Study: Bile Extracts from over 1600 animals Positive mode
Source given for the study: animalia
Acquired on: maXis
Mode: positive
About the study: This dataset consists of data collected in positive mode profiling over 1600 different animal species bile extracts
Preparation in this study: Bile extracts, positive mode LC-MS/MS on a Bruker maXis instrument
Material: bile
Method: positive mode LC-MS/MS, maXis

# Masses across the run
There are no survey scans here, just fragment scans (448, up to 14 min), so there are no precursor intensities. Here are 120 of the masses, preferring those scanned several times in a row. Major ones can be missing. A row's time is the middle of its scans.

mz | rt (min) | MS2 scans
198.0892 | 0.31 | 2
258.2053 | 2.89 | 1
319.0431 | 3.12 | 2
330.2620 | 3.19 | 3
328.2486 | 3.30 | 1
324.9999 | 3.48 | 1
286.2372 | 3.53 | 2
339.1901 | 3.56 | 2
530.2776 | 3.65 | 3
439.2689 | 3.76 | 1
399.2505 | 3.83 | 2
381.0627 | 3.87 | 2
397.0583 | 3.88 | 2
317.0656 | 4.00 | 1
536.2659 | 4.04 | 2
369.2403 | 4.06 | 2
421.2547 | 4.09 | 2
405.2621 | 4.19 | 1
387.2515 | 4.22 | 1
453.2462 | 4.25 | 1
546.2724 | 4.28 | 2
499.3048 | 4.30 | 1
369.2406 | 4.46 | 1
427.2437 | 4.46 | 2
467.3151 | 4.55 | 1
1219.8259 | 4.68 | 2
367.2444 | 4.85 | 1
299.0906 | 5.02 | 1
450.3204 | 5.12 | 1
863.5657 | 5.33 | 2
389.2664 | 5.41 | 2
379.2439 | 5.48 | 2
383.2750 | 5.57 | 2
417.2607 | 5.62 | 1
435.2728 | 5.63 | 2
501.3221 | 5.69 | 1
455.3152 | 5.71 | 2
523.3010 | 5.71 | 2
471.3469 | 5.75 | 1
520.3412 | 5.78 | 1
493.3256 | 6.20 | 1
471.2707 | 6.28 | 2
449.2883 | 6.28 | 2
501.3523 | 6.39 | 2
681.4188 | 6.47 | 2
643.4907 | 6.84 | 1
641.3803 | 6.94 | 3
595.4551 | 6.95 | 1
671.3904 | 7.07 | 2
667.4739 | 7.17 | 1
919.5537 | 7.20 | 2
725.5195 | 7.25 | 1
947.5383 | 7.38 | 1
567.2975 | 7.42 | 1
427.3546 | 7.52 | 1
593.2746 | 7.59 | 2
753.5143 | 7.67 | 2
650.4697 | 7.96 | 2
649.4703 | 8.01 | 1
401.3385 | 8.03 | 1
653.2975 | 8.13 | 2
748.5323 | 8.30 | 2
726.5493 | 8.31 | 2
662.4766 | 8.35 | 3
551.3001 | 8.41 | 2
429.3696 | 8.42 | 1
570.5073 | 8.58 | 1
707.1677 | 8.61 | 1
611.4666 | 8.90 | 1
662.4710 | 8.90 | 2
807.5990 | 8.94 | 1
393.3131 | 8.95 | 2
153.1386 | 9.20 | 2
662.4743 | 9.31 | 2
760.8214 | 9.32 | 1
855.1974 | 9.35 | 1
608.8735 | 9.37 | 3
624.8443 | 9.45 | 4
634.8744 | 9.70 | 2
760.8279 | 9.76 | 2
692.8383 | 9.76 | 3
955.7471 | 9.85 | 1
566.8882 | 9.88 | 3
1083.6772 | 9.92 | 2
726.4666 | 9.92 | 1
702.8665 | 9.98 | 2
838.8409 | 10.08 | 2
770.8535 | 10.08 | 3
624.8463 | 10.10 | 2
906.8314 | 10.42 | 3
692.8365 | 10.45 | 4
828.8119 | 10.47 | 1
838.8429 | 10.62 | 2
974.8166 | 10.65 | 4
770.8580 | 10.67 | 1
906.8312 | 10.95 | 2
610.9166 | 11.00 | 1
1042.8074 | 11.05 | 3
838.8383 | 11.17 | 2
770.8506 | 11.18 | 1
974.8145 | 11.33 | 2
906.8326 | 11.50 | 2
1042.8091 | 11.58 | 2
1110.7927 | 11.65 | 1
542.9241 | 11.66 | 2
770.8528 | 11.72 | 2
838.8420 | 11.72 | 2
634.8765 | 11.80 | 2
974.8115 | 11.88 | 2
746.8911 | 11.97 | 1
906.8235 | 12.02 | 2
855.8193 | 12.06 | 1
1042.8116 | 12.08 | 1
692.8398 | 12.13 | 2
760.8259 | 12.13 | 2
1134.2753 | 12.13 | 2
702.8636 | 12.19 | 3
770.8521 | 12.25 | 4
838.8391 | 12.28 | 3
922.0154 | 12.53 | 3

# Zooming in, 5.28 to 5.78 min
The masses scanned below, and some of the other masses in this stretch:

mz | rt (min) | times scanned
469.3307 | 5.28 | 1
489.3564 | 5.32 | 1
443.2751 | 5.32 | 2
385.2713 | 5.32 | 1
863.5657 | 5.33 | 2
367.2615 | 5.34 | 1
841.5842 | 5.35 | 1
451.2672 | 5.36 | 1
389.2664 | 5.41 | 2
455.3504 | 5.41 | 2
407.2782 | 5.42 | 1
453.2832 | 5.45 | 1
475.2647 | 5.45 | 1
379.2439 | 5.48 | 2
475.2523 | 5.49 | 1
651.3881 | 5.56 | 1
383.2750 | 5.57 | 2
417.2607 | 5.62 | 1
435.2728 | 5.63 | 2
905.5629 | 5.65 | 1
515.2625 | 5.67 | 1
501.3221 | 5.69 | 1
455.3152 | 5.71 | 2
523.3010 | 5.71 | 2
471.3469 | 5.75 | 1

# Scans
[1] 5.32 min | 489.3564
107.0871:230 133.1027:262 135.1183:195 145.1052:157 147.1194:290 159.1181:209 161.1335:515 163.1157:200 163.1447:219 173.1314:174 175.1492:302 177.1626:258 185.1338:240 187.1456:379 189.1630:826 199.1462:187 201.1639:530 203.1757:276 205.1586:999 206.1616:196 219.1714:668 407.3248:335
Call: Tentative composition C30H49O5+. Another ion of the same compound would help confirm this.
Annotated peaks: m/z 205.1586 C14H21O+; m/z 201.1639 C15H21+; m/z 199.1462 C15H19+; m/z 189.1630 C14H21+; m/z 185.1338 C14H17+; m/z 177.1626 C13H21+; m/z 175.1492 C13H19+; m/z 173.1314 C13H17+; m/z 161.1335 C12H17+; m/z 159.1181 C12H15+

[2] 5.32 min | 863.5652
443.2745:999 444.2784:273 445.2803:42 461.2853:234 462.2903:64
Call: Ion formula C50H80NaO10+; adduct and structure open. Likely class: Steroids and steroid derivatives.

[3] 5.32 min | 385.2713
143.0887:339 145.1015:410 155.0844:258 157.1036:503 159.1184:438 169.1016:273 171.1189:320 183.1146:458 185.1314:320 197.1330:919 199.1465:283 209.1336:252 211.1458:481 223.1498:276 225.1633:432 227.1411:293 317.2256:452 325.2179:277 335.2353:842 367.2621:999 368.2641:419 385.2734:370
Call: Ion formula C25H37O3+; adduct and structure open. Likely class: Steroids and steroid derivatives.
Annotated peaks: m/z 385.2734 precursor; m/z 367.2621 C25H35O2+ (loss of H2O); m/z 335.2353 C24H31O+; m/z 325.2179 C22H29O2+ (loss of C3H8O); m/z 317.2256 C24H29+; m/z 227.1411 C16H19O+; m/z 225.1633 C17H21+; m/z 223.1498 C17H19+; m/z 211.1458 C16H19+; m/z 209.1336 C16H17+; m/z 199.1465 C15H19+; m/z 197.1330 C15H17+; m/z 185.1314 C14H17+; m/z 169.1016 C13H13+; m/z 155.0844 C12H11+; m/z 145.1015 C11H13+

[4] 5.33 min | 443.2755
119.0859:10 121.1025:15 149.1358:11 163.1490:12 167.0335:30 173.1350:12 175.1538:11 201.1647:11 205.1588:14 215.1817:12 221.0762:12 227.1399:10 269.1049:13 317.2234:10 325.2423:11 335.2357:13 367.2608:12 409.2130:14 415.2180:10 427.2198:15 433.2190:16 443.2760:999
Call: By mass alone: 163.1490 C12H19+, 121.1025 C9H13+, 119.0859 C9H11+.

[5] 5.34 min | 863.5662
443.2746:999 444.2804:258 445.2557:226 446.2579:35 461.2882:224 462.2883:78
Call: Ion formula C50H80NaO10+; adduct and structure open. Likely class: Steroids and steroid derivatives.

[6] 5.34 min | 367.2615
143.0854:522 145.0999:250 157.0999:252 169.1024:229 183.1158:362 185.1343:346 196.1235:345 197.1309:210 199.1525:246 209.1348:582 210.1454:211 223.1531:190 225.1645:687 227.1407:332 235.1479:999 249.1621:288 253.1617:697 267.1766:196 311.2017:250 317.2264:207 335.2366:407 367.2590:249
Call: Ion formula C25H35O2+; adduct and structure open. This scan alone may not settle the call.
Annotated peaks: m/z 367.2590 precursor; m/z 335.2366 C24H31O+ (loss of CH4O); m/z 317.2264 C24H29+; m/z 311.2017 C21H27O2+ (loss of C4H8); m/z 249.1621 C19H21+; m/z 235.1479 C18H19+; m/z 227.1407 C16H19O+; m/z 225.1645 C17H21+; m/z 197.1309 C15H17+; m/z 183.1158 C14H15+; m/z 169.1024 C13H13+; m/z 157.0999 C12H13+; m/z 145.0999 C11H13+; m/z 143.0854 C11H11+

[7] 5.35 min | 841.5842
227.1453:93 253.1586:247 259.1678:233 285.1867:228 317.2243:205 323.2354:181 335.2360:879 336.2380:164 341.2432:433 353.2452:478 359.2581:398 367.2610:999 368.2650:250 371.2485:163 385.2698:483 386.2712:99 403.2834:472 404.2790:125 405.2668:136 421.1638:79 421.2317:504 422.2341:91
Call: Tentative composition C50H81O10+. Another ion of the same compound would help confirm this.
Annotated peaks: m/z 421.1638 C25H25O6+; m/z 405.2668 C24H37O5+; m/z 403.2834 C25H39O4+; m/z 385.2698 C25H37O3+; m/z 367.2610 C25H35O2+; m/z 359.2581 C23H35O3+; m/z 353.2452 C24H33O2+; m/z 335.2360 C24H31O+; m/z 323.2354 C23H31O+; m/z 317.2243 C24H29+; m/z 285.1867 C19H25O2+; m/z 259.1678 C17H23O2+; m/z 253.1586 C18H21O+

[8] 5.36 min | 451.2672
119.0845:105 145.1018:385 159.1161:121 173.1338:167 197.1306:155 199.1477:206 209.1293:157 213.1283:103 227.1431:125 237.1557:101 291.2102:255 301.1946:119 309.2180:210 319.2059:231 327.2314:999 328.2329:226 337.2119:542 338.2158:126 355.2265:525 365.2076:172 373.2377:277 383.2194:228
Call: Tentative composition C25H39O7+.
Annotated peaks: m/z 383.2194 C24H31O4+; m/z 373.2377 C23H33O4+ (loss of C2H6O3); m/z 365.2076 C24H29O3+; m/z 355.2265 C23H31O3+; m/z 327.2314 C22H31O2+; m/z 319.2059 C23H27O+; m/z 309.2180 C22H29O+; m/z 301.1946 C23H25+; m/z 291.2102 C22H27+; m/z 227.1431 C16H19O+; m/z 213.1283 C15H17O+; m/z 199.1477 C15H19+; m/z 197.1306 C15H17+; m/z 173.1338 C13H17+; m/z 159.1161 C12H15+; m/z 145.1018 C11H13+; m/z 119.0845 C9H11+

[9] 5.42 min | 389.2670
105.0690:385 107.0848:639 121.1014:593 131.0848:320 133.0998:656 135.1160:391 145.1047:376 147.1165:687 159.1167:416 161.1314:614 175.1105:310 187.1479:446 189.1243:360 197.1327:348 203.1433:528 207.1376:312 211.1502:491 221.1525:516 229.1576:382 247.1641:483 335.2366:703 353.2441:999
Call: Ion formula C24H37O4+; adduct and structure open. Likely class: Steroids and steroid derivatives.
Annotated peaks: m/z 353.2441 C24H33O2+ (loss of 2 H2O); m/z 335.2366 C24H31O+ (loss of 3 H2O); m/z 229.1576 C16H21O+; m/z 221.1525 C14H21O2+; m/z 207.1376 C13H19O2+; m/z 203.1433 C14H19O+; m/z 197.1327 C15H17+; m/z 187.1479 C14H19+; m/z 175.1105 C12H15O+; m/z 161.1314 C12H17+; m/z 159.1167 C12H15+; m/z 147.1165 C11H15+; m/z 135.1160 C10H15+; m/z 133.0998 C10H13+; m/z 131.0848 C10H11+; m/z 121.1014 C9H13+; m/z 107.0848 C8H11+; m/z 105.0690 C8H9+

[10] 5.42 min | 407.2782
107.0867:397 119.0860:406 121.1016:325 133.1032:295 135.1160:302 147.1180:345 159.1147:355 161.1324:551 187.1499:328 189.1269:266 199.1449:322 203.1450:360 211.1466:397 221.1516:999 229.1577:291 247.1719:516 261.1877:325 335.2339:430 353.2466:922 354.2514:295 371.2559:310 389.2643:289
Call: Ion formula C24H39O5+; adduct and structure open.
Annotated peaks: m/z 389.2643 C24H37O4+ (loss of H2O); m/z 371.2559 C24H35O3+ (loss of 2 H2O); m/z 353.2466 C24H33O2+ (loss of 3 H2O); m/z 335.2339 C24H31O+; m/z 229.1577 C16H21O+; m/z 221.1516 C14H21O2+; m/z 211.1466 C16H19+; m/z 189.1269 C13H17O+; m/z 161.1324 C12H17+; m/z 147.1180 C11H15+; m/z 135.1160 C10H15+; m/z 121.1016 C9H13+; m/z 119.0860 C9H11+; m/z 107.0867 C8H11+

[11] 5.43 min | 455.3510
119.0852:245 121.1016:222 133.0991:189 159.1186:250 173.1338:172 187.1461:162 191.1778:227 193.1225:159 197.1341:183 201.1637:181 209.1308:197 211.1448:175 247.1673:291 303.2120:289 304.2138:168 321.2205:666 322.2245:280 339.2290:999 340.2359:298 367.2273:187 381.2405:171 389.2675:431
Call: Tentative composition C30H47O3+.
Annotated peaks: m/z 339.2290 C23H31O2+; m/z 247.1673 C16H23O2+; m/z 209.1308 C16H17+; m/z 201.1637 C15H21+; m/z 193.1225 C12H17O2+; m/z 191.1778 C14H23+; m/z 187.1461 C14H19+; m/z 173.1338 C13H17+; m/z 121.1016 C9H13+; m/z 119.0852 C9H11+

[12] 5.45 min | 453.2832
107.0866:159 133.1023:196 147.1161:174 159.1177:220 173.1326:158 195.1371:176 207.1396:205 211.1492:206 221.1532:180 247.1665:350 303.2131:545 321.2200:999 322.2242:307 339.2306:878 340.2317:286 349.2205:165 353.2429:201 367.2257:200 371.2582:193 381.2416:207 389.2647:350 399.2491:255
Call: Tentative composition C25H41O7+.
Annotated peaks: m/z 399.2491 C25H35O4+ (loss of 3 H2O); m/z 389.2647 C24H37O4+ (loss of CH2O2 + H2O); m/z 381.2416 C25H33O3+; m/z 371.2582 C24H35O3+; m/z 367.2257 C24H31O3+; m/z 349.2205 C17H33O7+; m/z 339.2306 C23H31O2+; m/z 321.2200 C23H29O+; m/z 303.2131 C23H27+; m/z 247.1665 C16H23O2+; m/z 221.1532 C14H21O2+; m/z 211.1492 C16H19+; m/z 207.1396 C13H19O2+; m/z 195.1371 C12H19O2+; m/z 173.1326 C13H17+; m/z 159.1177 C12H15+; m/z 147.1161 C11H15+; m/z 133.1023 C10H13+; m/z 107.0866 C8H11+

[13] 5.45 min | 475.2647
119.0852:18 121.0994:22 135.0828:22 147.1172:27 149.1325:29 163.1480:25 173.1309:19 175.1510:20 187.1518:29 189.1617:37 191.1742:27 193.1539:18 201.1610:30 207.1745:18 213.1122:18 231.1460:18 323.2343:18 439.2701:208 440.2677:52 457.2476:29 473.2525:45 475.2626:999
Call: Tentative composition C25H40NaO7+. Another ion of the same compound would help confirm this.
Annotated peaks: m/z 475.2626 precursor; m/z 213.1122 C11H17O4+; m/z 207.1745 C14H23O+; m/z 163.1480 C12H19+; m/z 149.1325 C11H17+; m/z 147.1172 C11H15+; m/z 119.0852 C9H11+

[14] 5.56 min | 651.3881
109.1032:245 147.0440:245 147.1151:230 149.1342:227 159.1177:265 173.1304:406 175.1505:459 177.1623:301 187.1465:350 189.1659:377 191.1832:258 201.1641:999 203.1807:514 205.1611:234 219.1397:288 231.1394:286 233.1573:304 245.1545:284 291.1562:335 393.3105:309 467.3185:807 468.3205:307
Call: No confident match or formula.

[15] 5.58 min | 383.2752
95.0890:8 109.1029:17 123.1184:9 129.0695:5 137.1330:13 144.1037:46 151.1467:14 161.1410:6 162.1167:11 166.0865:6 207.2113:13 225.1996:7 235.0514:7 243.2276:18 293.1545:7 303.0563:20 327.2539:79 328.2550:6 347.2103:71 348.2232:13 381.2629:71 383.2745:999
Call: By mass alone: 161.1410 C6H17N4O+, 137.1330 C10H17+.

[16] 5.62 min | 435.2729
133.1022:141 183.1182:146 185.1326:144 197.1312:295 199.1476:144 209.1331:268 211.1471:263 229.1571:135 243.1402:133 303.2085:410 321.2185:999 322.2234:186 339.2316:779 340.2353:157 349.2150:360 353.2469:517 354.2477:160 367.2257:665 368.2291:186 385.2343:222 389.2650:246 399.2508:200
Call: Tentative composition C25H39O6+. Another ion of the same compound would help confirm this.
Annotated peaks: m/z 399.2508 C25H35O4+ (loss of 2 H2O); m/z 389.2650 C24H37O4+ (loss of CH2O2); m/z 385.2343 C24H33O4+; m/z 367.2257 C24H31O3+; m/z 353.2469 C24H33O2+; m/z 349.2150 C24H29O2+; m/z 339.2316 C23H31O2+; m/z 321.2185 C23H29O+; m/z 303.2085 C23H27+; m/z 229.1571 C16H21O+; m/z 211.1471 C16H19+; m/z 209.1331 C16H17+; m/z 199.1476 C15H19+; m/z 197.1312 C15H17+; m/z 185.1326 C14H17+; m/z 183.1182 C14H15+; m/z 133.1022 C10H13+

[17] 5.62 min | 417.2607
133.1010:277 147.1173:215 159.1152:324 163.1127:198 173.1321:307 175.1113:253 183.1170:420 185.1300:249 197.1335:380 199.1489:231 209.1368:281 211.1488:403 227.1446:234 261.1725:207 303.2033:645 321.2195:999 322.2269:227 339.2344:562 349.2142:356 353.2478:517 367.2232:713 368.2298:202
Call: Likely formula C25H36O5 ([M+H]+, ion C25H37O5+).
Annotated peaks: m/z 367.2232 C24H31O3+; m/z 353.2478 C24H33O2+ (loss of CH2O2 + H2O); m/z 349.2142 C24H29O2+; m/z 339.2344 C23H31O2+ (loss of C2H6O3); m/z 321.2195 C23H29O+; m/z 227.1446 C16H19O+; m/z 211.1488 C16H19+; m/z 209.1368 C9H21O5+; m/z 199.1489 C15H19+; m/z 197.1335 C15H17+; m/z 183.1170 C14H15+; m/z 175.1113 C12H15O+; m/z 173.1321 C13H17+; m/z 163.1127 C11H15O+; m/z 159.1152 C12H15+; m/z 147.1173 C11H15+; m/z 133.1010 C10H13+
Possible structures for C25H36O5 [M+H]+ (probability): 0.22 COC(=O)CCC(C)C1CCC2C3C(=O)CC4CC(=O)CCC4(C)C3CC(=O)C12C; 0.78 something else

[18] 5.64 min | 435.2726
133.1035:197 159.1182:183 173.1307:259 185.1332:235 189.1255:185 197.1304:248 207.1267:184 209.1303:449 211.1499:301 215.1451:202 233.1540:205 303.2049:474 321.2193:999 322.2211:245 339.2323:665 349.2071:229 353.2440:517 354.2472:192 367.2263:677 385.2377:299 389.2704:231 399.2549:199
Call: Tentative composition C25H39O6+. Another ion of the same compound would help confirm this.
Annotated peaks: m/z 399.2549 C25H35O4+ (loss of 2 H2O); m/z 389.2704 C24H37O4+ (loss of CH2O2); m/z 385.2377 C24H33O4+; m/z 367.2263 C24H31O3+; m/z 353.2440 C24H33O2+; m/z 339.2323 C23H31O2+; m/z 321.2193 C23H29O+; m/z 233.1540 C15H21O2+; m/z 209.1303 C16H17+; m/z 197.1304 C15H17+; m/z 189.1255 C13H17O+; m/z 185.1332 C14H17+; m/z 173.1307 C13H17+

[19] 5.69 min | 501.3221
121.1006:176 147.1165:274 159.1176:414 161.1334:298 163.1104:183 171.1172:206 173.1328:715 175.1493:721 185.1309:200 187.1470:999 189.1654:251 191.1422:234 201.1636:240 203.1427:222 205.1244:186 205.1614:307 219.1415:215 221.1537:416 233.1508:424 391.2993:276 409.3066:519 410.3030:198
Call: Ion formula C30H45O6+; adduct and structure open.
Annotated peaks: m/z 409.3066 C28H41O2+ (loss of C2H4O4); m/z 391.2993 C28H39O+; m/z 221.1537 C14H21O2+; m/z 203.1427 C14H19O+; m/z 201.1636 C15H21+; m/z 191.1422 C13H19O+; m/z 187.1470 C14H19+; m/z 185.1309 C14H17+; m/z 175.1493 C13H19+; m/z 173.1328 C13H17+; m/z 171.1172 C13H15+; m/z 163.1104 C11H15O+; m/z 161.1334 C12H17+; m/z 159.1176 C12H15+; m/z 147.1165 C11H15+; m/z 121.1006 C9H13+

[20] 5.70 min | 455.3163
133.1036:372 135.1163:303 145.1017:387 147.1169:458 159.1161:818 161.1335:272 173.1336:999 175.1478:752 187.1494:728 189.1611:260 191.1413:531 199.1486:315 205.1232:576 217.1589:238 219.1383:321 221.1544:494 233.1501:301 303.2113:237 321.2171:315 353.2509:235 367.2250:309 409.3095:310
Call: Mass differences fit CH2O2 to 409.3095. By mass alone: 147.1169 C11H15+, 145.1017 C11H13+.

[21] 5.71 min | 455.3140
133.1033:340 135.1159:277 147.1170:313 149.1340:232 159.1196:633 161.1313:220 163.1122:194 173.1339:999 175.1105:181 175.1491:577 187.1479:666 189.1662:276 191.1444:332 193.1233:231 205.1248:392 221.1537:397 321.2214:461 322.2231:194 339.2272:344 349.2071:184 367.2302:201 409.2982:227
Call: By mass alone: 147.1170 C11H15+.

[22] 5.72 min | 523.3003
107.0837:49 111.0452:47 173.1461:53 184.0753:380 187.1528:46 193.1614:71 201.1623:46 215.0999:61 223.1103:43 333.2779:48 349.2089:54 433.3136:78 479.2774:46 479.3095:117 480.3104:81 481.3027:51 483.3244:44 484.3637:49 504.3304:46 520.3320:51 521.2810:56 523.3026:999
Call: Mass differences fit CO2 to 479.3095. By mass alone: 111.0452 C6H7O2+.

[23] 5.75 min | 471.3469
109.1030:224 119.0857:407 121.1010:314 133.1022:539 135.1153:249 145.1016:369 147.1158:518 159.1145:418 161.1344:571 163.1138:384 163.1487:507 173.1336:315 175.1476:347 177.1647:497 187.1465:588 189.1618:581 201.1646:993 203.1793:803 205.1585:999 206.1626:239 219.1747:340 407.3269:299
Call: Ion formula C30H47O4+; adduct and structure open. Likely class: Prenol lipids.
Annotated peaks: m/z 407.3269 C29H43O+ (loss of CH2O2 + H2O); m/z 219.1747 C15H23O+; m/z 205.1585 C14H21O+; m/z 203.1793 C15H23+; m/z 201.1646 C15H21+; m/z 189.1618 C14H21+; m/z 187.1465 C14H19+; m/z 177.1647 C13H21+; m/z 175.1476 C13H19+; m/z 173.1336 C13H17+; m/z 163.1487 C12H19+; m/z 147.1158 C11H15+; m/z 145.1016 C11H13+; m/z 135.1153 C10H15+; m/z 133.1022 C10H13+; m/z 121.1010 C9H13+; m/z 119.0857 C9H11+

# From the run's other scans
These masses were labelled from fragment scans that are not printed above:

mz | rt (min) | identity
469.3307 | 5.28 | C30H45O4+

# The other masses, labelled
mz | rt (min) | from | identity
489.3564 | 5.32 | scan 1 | tentatively C30H49O5+
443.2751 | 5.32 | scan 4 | unknown
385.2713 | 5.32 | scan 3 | C25H37O3+
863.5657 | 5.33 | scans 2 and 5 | C50H80NaO10+
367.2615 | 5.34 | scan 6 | probably C25H35O2+
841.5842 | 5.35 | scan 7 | tentatively C50H81O10+
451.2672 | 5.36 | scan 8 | tentatively C25H39O7+
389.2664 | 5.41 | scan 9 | C24H37O4+
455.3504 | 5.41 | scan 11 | tentatively C30H47O3+
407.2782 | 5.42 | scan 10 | C24H39O5+
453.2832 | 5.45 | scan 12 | tentatively C25H41O7+
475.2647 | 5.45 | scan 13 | tentatively C25H40NaO7+
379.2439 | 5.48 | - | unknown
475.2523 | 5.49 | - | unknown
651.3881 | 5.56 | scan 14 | unknown
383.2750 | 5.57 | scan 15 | unknown
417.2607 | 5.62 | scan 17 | probably C25H36O5 [M+H]+
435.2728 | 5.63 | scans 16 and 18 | tentatively C25H39O6+
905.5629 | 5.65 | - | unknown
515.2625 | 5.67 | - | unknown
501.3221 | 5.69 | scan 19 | C30H45O6+
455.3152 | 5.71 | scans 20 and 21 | unknown
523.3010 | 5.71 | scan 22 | unknown
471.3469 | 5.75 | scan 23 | C30H47O4+